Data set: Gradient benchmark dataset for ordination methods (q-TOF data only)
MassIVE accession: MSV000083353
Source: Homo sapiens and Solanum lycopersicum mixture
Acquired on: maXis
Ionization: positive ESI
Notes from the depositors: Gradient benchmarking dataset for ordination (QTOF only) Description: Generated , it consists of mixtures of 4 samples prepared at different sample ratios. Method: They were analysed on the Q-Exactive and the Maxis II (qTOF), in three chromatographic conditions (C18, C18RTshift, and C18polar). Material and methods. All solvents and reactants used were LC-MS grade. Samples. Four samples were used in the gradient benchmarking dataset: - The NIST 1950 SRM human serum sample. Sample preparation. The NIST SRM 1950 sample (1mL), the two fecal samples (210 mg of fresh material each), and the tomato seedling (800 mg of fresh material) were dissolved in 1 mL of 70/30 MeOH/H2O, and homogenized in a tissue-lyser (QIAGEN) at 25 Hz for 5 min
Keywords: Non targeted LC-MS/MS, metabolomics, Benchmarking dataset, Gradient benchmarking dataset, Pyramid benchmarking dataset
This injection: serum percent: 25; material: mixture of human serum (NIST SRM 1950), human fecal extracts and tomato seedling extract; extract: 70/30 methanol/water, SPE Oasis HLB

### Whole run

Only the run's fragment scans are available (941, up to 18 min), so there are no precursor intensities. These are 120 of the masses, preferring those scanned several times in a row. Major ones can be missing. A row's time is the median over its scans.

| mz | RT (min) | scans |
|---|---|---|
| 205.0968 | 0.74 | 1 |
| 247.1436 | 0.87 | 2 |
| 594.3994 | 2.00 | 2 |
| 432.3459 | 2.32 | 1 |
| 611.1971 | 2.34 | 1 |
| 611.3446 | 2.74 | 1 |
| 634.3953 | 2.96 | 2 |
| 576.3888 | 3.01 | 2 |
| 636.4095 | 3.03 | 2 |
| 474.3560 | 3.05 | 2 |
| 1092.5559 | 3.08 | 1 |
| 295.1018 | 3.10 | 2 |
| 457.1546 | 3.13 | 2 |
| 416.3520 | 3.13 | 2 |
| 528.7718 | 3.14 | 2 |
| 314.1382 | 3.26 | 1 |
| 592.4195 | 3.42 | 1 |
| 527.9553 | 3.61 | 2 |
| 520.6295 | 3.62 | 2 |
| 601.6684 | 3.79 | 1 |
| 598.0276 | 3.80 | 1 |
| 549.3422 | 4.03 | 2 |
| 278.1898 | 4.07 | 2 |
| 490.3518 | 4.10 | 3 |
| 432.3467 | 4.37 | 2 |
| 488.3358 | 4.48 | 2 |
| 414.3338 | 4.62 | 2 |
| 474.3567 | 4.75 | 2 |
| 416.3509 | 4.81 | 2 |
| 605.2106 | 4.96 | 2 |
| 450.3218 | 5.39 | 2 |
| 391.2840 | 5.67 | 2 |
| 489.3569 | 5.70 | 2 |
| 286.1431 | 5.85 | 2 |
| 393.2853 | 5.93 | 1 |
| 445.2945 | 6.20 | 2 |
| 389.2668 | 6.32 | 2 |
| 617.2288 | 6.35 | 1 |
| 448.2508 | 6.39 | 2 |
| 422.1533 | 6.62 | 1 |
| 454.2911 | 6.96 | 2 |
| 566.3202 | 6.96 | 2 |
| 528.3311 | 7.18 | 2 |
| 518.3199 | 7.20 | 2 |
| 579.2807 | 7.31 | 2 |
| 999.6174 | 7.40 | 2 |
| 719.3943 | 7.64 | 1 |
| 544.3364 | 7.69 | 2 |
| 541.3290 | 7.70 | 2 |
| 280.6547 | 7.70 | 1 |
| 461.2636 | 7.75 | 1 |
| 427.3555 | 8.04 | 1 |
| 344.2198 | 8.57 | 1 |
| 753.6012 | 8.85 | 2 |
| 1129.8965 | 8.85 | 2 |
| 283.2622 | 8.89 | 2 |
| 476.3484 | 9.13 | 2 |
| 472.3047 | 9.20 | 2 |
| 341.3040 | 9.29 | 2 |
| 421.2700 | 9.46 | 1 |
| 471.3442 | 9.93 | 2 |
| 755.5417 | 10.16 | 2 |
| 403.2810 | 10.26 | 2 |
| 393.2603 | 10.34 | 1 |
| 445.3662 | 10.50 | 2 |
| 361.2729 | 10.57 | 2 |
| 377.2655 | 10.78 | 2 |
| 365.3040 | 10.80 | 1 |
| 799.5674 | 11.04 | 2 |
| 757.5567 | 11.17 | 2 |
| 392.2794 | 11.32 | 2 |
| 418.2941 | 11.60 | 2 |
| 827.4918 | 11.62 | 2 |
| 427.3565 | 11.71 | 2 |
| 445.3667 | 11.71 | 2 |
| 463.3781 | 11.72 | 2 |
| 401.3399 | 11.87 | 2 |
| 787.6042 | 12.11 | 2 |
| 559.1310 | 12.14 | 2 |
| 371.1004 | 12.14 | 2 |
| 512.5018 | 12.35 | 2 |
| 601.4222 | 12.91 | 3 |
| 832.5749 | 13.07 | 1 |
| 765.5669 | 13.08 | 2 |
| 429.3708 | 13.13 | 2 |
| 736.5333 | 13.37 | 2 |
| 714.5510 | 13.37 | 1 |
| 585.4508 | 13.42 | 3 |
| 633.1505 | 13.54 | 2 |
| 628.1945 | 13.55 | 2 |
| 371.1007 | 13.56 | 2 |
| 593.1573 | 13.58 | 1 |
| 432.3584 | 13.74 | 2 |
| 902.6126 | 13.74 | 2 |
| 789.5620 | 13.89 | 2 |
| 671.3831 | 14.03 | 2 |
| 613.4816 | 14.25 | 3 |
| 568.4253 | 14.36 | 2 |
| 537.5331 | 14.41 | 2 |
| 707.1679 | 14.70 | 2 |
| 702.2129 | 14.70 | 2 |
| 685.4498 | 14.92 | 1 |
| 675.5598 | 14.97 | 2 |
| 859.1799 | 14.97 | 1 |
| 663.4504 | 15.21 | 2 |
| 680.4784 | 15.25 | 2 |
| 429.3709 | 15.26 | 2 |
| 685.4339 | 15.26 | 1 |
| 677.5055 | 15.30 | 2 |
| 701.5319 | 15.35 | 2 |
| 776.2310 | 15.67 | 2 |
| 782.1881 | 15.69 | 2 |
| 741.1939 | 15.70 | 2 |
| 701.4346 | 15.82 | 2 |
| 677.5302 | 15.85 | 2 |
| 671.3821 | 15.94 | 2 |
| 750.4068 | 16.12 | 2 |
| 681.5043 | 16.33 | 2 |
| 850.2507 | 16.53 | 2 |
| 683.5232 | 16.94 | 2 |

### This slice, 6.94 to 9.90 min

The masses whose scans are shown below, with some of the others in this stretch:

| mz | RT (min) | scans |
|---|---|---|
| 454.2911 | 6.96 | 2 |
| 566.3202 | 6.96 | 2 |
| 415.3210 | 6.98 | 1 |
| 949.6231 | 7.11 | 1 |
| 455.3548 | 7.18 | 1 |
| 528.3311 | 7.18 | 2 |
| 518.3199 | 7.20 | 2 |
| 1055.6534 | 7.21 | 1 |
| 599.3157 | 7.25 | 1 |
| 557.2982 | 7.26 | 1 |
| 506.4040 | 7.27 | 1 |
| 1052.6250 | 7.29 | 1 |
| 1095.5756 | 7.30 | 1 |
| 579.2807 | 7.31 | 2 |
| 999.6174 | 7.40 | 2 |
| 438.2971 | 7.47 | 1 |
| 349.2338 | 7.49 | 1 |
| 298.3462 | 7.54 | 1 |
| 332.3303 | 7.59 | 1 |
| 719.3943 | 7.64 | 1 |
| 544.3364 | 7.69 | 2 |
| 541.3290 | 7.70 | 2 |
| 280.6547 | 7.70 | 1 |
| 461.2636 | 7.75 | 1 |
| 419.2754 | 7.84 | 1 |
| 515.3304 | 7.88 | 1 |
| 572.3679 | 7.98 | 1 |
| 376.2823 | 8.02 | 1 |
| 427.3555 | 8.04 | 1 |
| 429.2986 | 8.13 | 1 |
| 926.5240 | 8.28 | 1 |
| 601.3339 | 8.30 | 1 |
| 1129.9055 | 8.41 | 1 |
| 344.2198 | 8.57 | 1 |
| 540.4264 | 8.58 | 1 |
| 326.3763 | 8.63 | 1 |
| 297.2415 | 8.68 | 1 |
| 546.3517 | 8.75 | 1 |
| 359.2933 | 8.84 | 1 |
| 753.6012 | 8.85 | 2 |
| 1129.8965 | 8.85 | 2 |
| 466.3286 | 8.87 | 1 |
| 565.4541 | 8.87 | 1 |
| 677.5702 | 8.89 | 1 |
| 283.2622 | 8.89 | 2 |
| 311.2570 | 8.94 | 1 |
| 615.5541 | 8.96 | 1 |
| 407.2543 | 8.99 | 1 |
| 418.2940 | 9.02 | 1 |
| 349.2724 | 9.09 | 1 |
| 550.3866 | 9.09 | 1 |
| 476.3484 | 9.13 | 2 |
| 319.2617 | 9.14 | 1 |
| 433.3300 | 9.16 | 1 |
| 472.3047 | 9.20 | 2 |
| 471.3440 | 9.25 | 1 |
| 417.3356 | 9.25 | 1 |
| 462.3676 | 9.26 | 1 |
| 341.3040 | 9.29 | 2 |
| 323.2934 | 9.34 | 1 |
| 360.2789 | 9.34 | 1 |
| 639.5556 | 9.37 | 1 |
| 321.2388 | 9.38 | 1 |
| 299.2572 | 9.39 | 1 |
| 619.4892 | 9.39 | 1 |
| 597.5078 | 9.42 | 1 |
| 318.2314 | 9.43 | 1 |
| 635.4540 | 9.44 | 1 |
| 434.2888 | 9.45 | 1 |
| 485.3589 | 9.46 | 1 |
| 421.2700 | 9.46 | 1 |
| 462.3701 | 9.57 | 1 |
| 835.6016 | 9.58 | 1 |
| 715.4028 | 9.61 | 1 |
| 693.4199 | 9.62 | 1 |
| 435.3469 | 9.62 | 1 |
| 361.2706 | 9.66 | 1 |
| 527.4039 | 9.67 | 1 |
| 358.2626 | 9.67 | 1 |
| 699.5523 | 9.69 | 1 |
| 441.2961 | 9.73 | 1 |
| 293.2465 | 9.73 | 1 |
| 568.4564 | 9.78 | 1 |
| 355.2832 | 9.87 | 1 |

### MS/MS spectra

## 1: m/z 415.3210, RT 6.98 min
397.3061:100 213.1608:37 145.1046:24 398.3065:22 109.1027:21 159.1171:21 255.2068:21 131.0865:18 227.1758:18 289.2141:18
Ion formula probably C27H43O3+. A better scan would help confirm this.

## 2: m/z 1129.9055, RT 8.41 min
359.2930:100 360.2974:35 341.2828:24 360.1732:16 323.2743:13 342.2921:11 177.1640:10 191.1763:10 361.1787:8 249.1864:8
No annotation.

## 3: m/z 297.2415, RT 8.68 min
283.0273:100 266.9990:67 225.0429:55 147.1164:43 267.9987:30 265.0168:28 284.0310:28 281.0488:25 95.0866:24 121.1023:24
Ion formula probably C18H33O3+. Much of the strong signal is not assigned to this ion.

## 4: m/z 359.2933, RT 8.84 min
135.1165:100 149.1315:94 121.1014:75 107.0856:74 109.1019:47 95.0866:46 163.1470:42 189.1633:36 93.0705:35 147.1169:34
Tentatively Lithocholic acid, CC(CCC(=O)O)C1CCC2C3CCC4CC(O)CCC4(C)C3CCC12C or a related isomer (C24H40O3, [M+H-H2O]+). (p = 0.54).
Ranked candidates for C24H40O3 [M+H-H2O]+: Lithocholic acid, CC(CCC(=O)O)C1CCC2C3CCC4CC(O)CCC4(C)C3CCC12C, p=0.48; CC(CCC(=O)O)C1CCC2C3CCC4CCCC(O)C4(C)C3CCC12C, p=0.04; CC(CCC1CCC2C3CCC4CC(O)CCC4(C)C3CCC12C)C(=O)O, p=0.03; something else, p=0.45
Peaks: 93.0705 C7H9+; 107.0856 C8H11+; 109.1019 C8H13+; 121.1014 C9H13+; 135.1165 C10H15+; 147.1169 C11H15+; 149.1315 C11H17+; 163.1470 C12H19+; 189.1633 C14H21+

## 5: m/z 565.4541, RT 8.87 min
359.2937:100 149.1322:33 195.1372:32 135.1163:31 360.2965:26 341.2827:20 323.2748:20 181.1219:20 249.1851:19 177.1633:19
Small ions: 149.1322 C11H17+, 135.1163 C10H15+.

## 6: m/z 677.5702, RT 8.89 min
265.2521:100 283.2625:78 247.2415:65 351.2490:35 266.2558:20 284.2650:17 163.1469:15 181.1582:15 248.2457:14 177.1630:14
Tentative formulas, best first: C42H77O6+, score 0.73. Top candidate: [M+H]+ of C42H76O6. Assuming C42H77O6+: assigned product ions: 283.2625 C18H35O2+, 265.2521 C18H33O+, 247.2415 C18H31+, 181.1582 C12H21O+, 177.1630 C13H21+, 163.1469 C12H19+.

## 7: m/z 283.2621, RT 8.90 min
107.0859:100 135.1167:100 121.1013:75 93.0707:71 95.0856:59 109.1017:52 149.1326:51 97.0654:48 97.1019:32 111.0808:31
Ion C18H35O2+, likely [M+H]+ of C18H34O2; structure open. (p = 0.87). Likely class: Fatty Acyls.
Peaks: 95.0856 C7H11+; 97.0654 C6H9O+; 97.1019 C7H13+; 107.0859 C8H11+; 109.1017 C8H13+; 111.0808 C7H11O+; 121.1013 C9H13+; 135.1167 C10H15+; 149.1326 C11H17+

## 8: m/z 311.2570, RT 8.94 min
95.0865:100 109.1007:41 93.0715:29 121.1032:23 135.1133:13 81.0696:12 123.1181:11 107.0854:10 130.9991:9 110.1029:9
Ion formula probably C19H35O3+. Another ion of the same compound would help confirm this.

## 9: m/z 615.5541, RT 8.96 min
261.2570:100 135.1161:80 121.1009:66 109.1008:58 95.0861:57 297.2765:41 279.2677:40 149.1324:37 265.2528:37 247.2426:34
Tentative formulas, best first: C37H75O6+, score 0.73. Top candidate: [M+H]+ of C37H74O6. Assuming C37H75O6+: peaks explained: 279.2677 C19H35O+, 265.2528 C18H33O+, 261.2570 C19H33+, 247.2426 C18H31+, 149.1324 C11H17+, 135.1161 C10H15+, 121.1009 C9H13+, 109.1008 C8H13+, 95.0861 C7H11+.

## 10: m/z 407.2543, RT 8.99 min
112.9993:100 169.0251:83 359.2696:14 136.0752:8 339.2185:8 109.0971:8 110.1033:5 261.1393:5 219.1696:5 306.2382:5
Ion C20H40O6P+, likely [M+H]+ of C20H39O6P; structure open. (p = 0.78).
Ranked candidates: CCCCCCCCCCCCCCCC(=O)OCC1COP(=O)(OC)O1 as [M+H]+ (in silico), p=0.16; CCCCCCCCCCCCCCCC(=O)OCC(O)COP(=O)(O)OC as [M+H-H2O]+, p=0.09; something else, p=0.75
Peaks: 112.9993 CH6O4P+; 169.0251 C4H10O5P+

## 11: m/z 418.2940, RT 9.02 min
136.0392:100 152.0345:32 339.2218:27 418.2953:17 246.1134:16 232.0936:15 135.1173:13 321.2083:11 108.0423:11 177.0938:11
A weak lead: FA 18:1 amide of 5-aminosalicylic acid, C25H39NO4, [M+H]+. A better scan would help confirm this. (p = 0.67).
Peaks: 135.1173 C10H15+; 136.0392 C7H6NO2+; 152.0345 C7H6NO3+; 321.2083 C22H27NO+•; 418.2953 C25H40NO4+ precursor

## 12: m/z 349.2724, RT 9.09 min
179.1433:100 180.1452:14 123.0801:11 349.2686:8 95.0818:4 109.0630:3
Tentatively 12,15-Epoxy-13,14-dimethyleicosa-10,12,14-trienoic acid, CCCCCc1oc(C=CCCCCCCCCC(=O)O)c(C)c1C or a related isomer (C22H36O3, [M+H]+). (p = 0.51).
Ranked candidates for C22H36O3 [M+H]+: 12,15-Epoxy-13,14-dimethyleicosa-10,12,14-trienoic acid, CCCCCc1oc(C=CCCCCCCCCC(=O)O)c(C)c1C, p=0.40; 10-(4-octylfuran-3-yl)dec-8-enoic acid, CCCCCCCCc1cocc1CC=CCCCCCCC(=O)O, p=0.04; something else, p=0.56
Peaks: 123.0801 C8H11O+; 179.1433 C12H19O+

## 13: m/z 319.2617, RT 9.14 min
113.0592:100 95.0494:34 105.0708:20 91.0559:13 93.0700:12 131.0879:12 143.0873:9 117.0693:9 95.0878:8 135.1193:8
The ion is C21H35O2+. A better scan would help confirm this. (p = 0.98).
Peaks: 93.0700 C7H9+; 95.0494 C6H7O+; 113.0592 C6H9O2+; 117.0693 C9H9+

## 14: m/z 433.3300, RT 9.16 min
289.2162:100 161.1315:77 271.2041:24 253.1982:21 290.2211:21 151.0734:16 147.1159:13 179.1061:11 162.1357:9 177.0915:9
Likely Chlorogenin, CC1CCC2(OC1)OC1CC3C4CC(O)C5CC(O)CCC5(C)C4CCC3(C)C1C2C or a close isomer (C27H44O4, [M+H]+). (p = 0.86).
Peaks: 147.1159 C11H15+; 161.1315 C12H17+; 177.0915 C11H13O2+; 179.1061 C11H15O2+; 271.2041 C19H27O+; 289.2162 C19H29O2+

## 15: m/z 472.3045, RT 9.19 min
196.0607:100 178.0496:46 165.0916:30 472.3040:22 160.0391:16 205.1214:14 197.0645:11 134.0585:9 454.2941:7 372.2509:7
Ion formula probably C28H42NO5+. A better scan would help confirm this. (p = 0.75).
Peaks: 160.0391 C9H6NO2+; 165.0916 C10H13O2+; 178.0496 C9H8NO3+; 196.0607 C9H10NO4+; 205.1214 C13H17O2+; 372.2509 C23H34NO3+; 454.2941 C28H40NO4+ (loss of H2O); 472.3040 C28H42NO5+ precursor

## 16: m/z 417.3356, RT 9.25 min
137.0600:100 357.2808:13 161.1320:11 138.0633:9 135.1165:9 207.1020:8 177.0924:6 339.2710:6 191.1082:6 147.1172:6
Ion formula probably C27H45O3+. A better scan would help confirm this. (p = 0.87).
Peaks: 135.1165 C10H15+; 137.0600 C8H9O2+; 147.1172 C11H15+; 161.1320 C12H17+; 207.1020 C12H15O3+

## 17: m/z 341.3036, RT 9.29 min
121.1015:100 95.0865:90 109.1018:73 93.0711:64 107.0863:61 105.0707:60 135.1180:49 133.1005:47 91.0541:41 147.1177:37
The ion is C21H41O3+. A better scan would help confirm this.

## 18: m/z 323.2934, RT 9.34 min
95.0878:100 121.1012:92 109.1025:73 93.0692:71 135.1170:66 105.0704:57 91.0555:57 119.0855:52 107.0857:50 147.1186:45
The ion is C21H39O2+. Another ion of the same compound would help confirm this.

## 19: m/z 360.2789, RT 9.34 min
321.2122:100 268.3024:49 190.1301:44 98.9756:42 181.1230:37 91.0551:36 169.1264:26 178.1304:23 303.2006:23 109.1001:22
No annotation.

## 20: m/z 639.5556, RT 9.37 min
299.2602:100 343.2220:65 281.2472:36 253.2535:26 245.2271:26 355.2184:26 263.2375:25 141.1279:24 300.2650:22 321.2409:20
Small ions: 141.1279 C9H17O+.

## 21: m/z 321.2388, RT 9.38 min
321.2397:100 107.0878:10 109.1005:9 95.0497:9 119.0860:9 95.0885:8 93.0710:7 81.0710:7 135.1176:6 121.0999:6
Ion formula probably C18H34NaO3+. A better scan would help confirm this.

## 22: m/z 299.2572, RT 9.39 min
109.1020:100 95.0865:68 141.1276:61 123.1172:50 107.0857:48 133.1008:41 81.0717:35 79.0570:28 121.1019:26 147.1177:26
Ion C18H35O3+, likely [M+H]+ of C18H34O3; structure open.

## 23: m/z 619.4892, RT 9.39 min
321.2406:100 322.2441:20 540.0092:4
Appears at about the same time as scan 22, and the two masses fit one molecule, C18H34O3, as [M+H]+ there and [2M+Na]+ here. That would make the ion C36H68NaO6+.

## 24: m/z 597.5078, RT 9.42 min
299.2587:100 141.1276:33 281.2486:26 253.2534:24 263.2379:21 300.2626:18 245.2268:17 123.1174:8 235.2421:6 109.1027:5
Elutes with scan 22, and the two masses fit one molecule, C18H34O3, as [M+H]+ there and [2M+H]+ here. The ion is then C36H69O6+.
Peaks: 123.1174 C9H15+; 141.1276 C9H17O+; 235.2421 C17H31+; 245.2268 C18H29+; 299.2587 C18H35O3+

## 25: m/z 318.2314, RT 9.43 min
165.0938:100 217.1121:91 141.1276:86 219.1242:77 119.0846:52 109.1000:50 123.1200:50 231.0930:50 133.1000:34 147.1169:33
Small ions: 141.1276 C9H17O+.

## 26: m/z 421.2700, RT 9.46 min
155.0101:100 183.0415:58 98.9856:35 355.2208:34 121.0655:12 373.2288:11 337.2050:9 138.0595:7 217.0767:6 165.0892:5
Ion formula probably C21H42O6P+. Another ion of the same compound would help confirm this. (p = 0.72).
Peaks: 155.0101 C3H8O5P+; 183.0415 C5H12O5P+

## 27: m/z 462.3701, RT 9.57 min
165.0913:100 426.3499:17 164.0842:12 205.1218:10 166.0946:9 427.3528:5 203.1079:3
Mass differences fit 2 H2O to 426.3499. Small ions: 165.0913 C10H13O2+. Tentative formulas, best first: C25H53NO4P+, score 0.85; C27H48N3O3+, score 0.08. Top candidate: [M+H]+ of C25H52NO4P.

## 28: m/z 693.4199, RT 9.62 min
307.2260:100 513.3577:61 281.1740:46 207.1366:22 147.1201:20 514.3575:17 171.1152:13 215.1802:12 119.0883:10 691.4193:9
Mass differences fit C6H12O6 to 513.3577.

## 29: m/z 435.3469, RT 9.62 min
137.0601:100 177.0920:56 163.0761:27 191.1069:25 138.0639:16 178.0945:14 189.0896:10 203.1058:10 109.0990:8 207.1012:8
Small ions: 137.0601 C8H9O2+.

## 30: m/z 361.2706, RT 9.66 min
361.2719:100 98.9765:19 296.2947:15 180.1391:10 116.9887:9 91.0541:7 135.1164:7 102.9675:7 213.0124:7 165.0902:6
The ion is C21H38NaO3+. Another ion of the same compound would help confirm this.

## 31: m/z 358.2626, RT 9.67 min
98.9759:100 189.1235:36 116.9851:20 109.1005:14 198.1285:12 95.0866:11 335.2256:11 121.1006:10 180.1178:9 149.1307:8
Small ions: 121.1006 C9H13+, 109.1005 C8H13+.

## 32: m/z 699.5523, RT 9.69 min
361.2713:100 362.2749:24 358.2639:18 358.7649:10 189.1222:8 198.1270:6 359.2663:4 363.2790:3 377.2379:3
Ion formula probably C42H76NaO6+. (p = 0.58)

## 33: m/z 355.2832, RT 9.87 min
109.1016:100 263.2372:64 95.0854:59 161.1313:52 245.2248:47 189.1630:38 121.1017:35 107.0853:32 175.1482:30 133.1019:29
Ion C21H39O4+, likely [M+H]+ of C21H38O4; structure open. (p = 0.92).
Peaks: 95.0854 C7H11+; 107.0853 C8H11+; 109.1016 C8H13+; 121.1017 C9H13+; 161.1313 C12H17+; 175.1482 C13H19+; 189.1630 C14H21+; 245.2248 C18H29+; 263.2372 C18H31O+ (loss of C3H8O3)

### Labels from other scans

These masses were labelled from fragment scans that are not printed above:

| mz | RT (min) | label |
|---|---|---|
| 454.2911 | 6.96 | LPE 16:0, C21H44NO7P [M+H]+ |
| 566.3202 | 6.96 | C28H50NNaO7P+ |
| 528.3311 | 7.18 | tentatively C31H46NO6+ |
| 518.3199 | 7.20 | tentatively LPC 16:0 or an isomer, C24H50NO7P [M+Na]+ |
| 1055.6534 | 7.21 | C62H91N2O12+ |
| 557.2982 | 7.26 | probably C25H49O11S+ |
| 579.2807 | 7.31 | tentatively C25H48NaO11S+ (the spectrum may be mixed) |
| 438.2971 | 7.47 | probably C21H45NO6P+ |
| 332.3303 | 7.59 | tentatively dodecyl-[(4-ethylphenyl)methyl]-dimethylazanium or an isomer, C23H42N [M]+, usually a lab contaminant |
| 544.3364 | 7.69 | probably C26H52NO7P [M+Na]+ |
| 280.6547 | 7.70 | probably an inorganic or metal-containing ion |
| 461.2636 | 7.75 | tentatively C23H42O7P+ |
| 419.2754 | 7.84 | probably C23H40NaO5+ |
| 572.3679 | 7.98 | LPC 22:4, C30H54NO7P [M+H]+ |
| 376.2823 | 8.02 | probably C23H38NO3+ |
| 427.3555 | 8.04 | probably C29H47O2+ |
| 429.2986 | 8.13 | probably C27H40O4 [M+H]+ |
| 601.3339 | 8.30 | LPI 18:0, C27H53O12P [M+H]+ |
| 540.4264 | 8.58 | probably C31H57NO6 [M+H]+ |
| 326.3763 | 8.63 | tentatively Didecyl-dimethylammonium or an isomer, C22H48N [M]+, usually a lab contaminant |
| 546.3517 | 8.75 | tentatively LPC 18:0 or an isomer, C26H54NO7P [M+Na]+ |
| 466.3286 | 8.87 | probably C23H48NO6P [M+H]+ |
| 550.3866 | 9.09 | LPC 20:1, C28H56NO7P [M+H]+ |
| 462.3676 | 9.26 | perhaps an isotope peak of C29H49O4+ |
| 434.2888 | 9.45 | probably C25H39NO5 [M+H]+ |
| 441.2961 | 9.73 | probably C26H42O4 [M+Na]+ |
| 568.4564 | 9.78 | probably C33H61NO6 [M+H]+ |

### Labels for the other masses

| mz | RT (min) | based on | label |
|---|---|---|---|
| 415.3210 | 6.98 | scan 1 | tentatively C27H43O3+ |
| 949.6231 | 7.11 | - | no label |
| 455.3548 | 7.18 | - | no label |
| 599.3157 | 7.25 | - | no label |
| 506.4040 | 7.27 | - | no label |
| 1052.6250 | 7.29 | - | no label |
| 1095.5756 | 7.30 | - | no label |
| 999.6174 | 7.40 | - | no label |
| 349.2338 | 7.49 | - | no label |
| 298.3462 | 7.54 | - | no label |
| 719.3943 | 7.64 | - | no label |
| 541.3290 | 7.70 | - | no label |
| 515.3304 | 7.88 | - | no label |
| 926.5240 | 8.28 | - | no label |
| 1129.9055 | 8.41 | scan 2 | no label |
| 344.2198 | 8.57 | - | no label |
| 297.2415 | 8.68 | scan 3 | tentatively C18H33O3+ (the spectrum may be mixed) |
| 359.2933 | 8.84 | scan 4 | tentatively Lithocholic acid or an isomer, C24H40O3 [M+H-H2O]+ |
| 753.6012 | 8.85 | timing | probably [2M+H]+ of the molecule that gives 359.2933 (tentatively Lithocholic acid or an isomer) |
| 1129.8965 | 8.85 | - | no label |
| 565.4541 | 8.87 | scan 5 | no label |
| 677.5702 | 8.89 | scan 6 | no label |
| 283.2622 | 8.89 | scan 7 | probably C18H34O2 [M+H]+ |
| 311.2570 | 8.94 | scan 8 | tentatively C19H35O3+ |
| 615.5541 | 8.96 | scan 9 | no label |
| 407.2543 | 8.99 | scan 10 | probably C20H39O6P [M+H]+ |
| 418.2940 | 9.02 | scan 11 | tentatively FA 18:1 amide of 5-aminosalicylic acid, C25H39NO4 [M+H]+ |
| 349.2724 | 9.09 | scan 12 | tentatively 12,15-Epoxy-13,14-dimethyleicosa-10,12,14-trienoic acid or an isomer, C22H36O3 [M+H]+ |
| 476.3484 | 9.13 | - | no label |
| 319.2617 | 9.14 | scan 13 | probably C21H35O2+ |
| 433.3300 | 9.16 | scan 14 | likely Chlorogenin or an isomer, C27H44O4 [M+H]+ |
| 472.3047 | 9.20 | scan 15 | tentatively C28H42NO5+ |
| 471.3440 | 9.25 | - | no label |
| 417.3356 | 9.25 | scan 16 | tentatively C27H45O3+ |
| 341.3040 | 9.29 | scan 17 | probably C21H41O3+ |
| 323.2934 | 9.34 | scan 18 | probably C21H39O2+ |
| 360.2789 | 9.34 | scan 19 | no label |
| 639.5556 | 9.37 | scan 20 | no label |
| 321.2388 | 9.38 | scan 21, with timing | probably [M+Na]+ of the molecule that gives 299.2572 (C18H34O3) |
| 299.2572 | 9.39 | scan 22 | probably C18H34O3 [M+H]+ |
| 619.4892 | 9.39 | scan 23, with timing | probably [2M+Na]+ of the molecule that gives 299.2572 (C18H34O3) |
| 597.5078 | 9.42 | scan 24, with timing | probably [2M+H]+ of the molecule that gives 299.2572 (C18H34O3) |
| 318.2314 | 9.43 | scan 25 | no label |
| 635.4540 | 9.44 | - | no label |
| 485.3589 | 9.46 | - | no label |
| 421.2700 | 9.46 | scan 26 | tentatively C21H42O6P+ |
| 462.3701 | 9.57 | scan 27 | no label |
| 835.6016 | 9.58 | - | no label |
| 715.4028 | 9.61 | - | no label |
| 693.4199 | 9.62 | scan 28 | no label |
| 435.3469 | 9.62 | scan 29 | no label |
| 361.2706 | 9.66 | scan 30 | probably C21H38NaO3+ |
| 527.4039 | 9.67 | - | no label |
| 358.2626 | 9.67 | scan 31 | no label |
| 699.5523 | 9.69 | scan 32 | tentatively C42H76NaO6+ |
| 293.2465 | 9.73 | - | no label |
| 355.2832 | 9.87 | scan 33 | probably C21H38O4 [M+H]+ |

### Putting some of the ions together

- At 8.84 min, 2 masses probably come from one molecule, tentatively Lithocholic acid or an isomer (C24H40O3): 359.2933 [M+H-H2O]+ and 753.6012 [2M+H]+.
- At 9.39 min, 4 masses probably come from one molecule, C18H34O3: 299.2572 [M+H]+, 321.2388 [M+Na]+, 597.5078 [2M+H]+ and 619.4892 [2M+Na]+.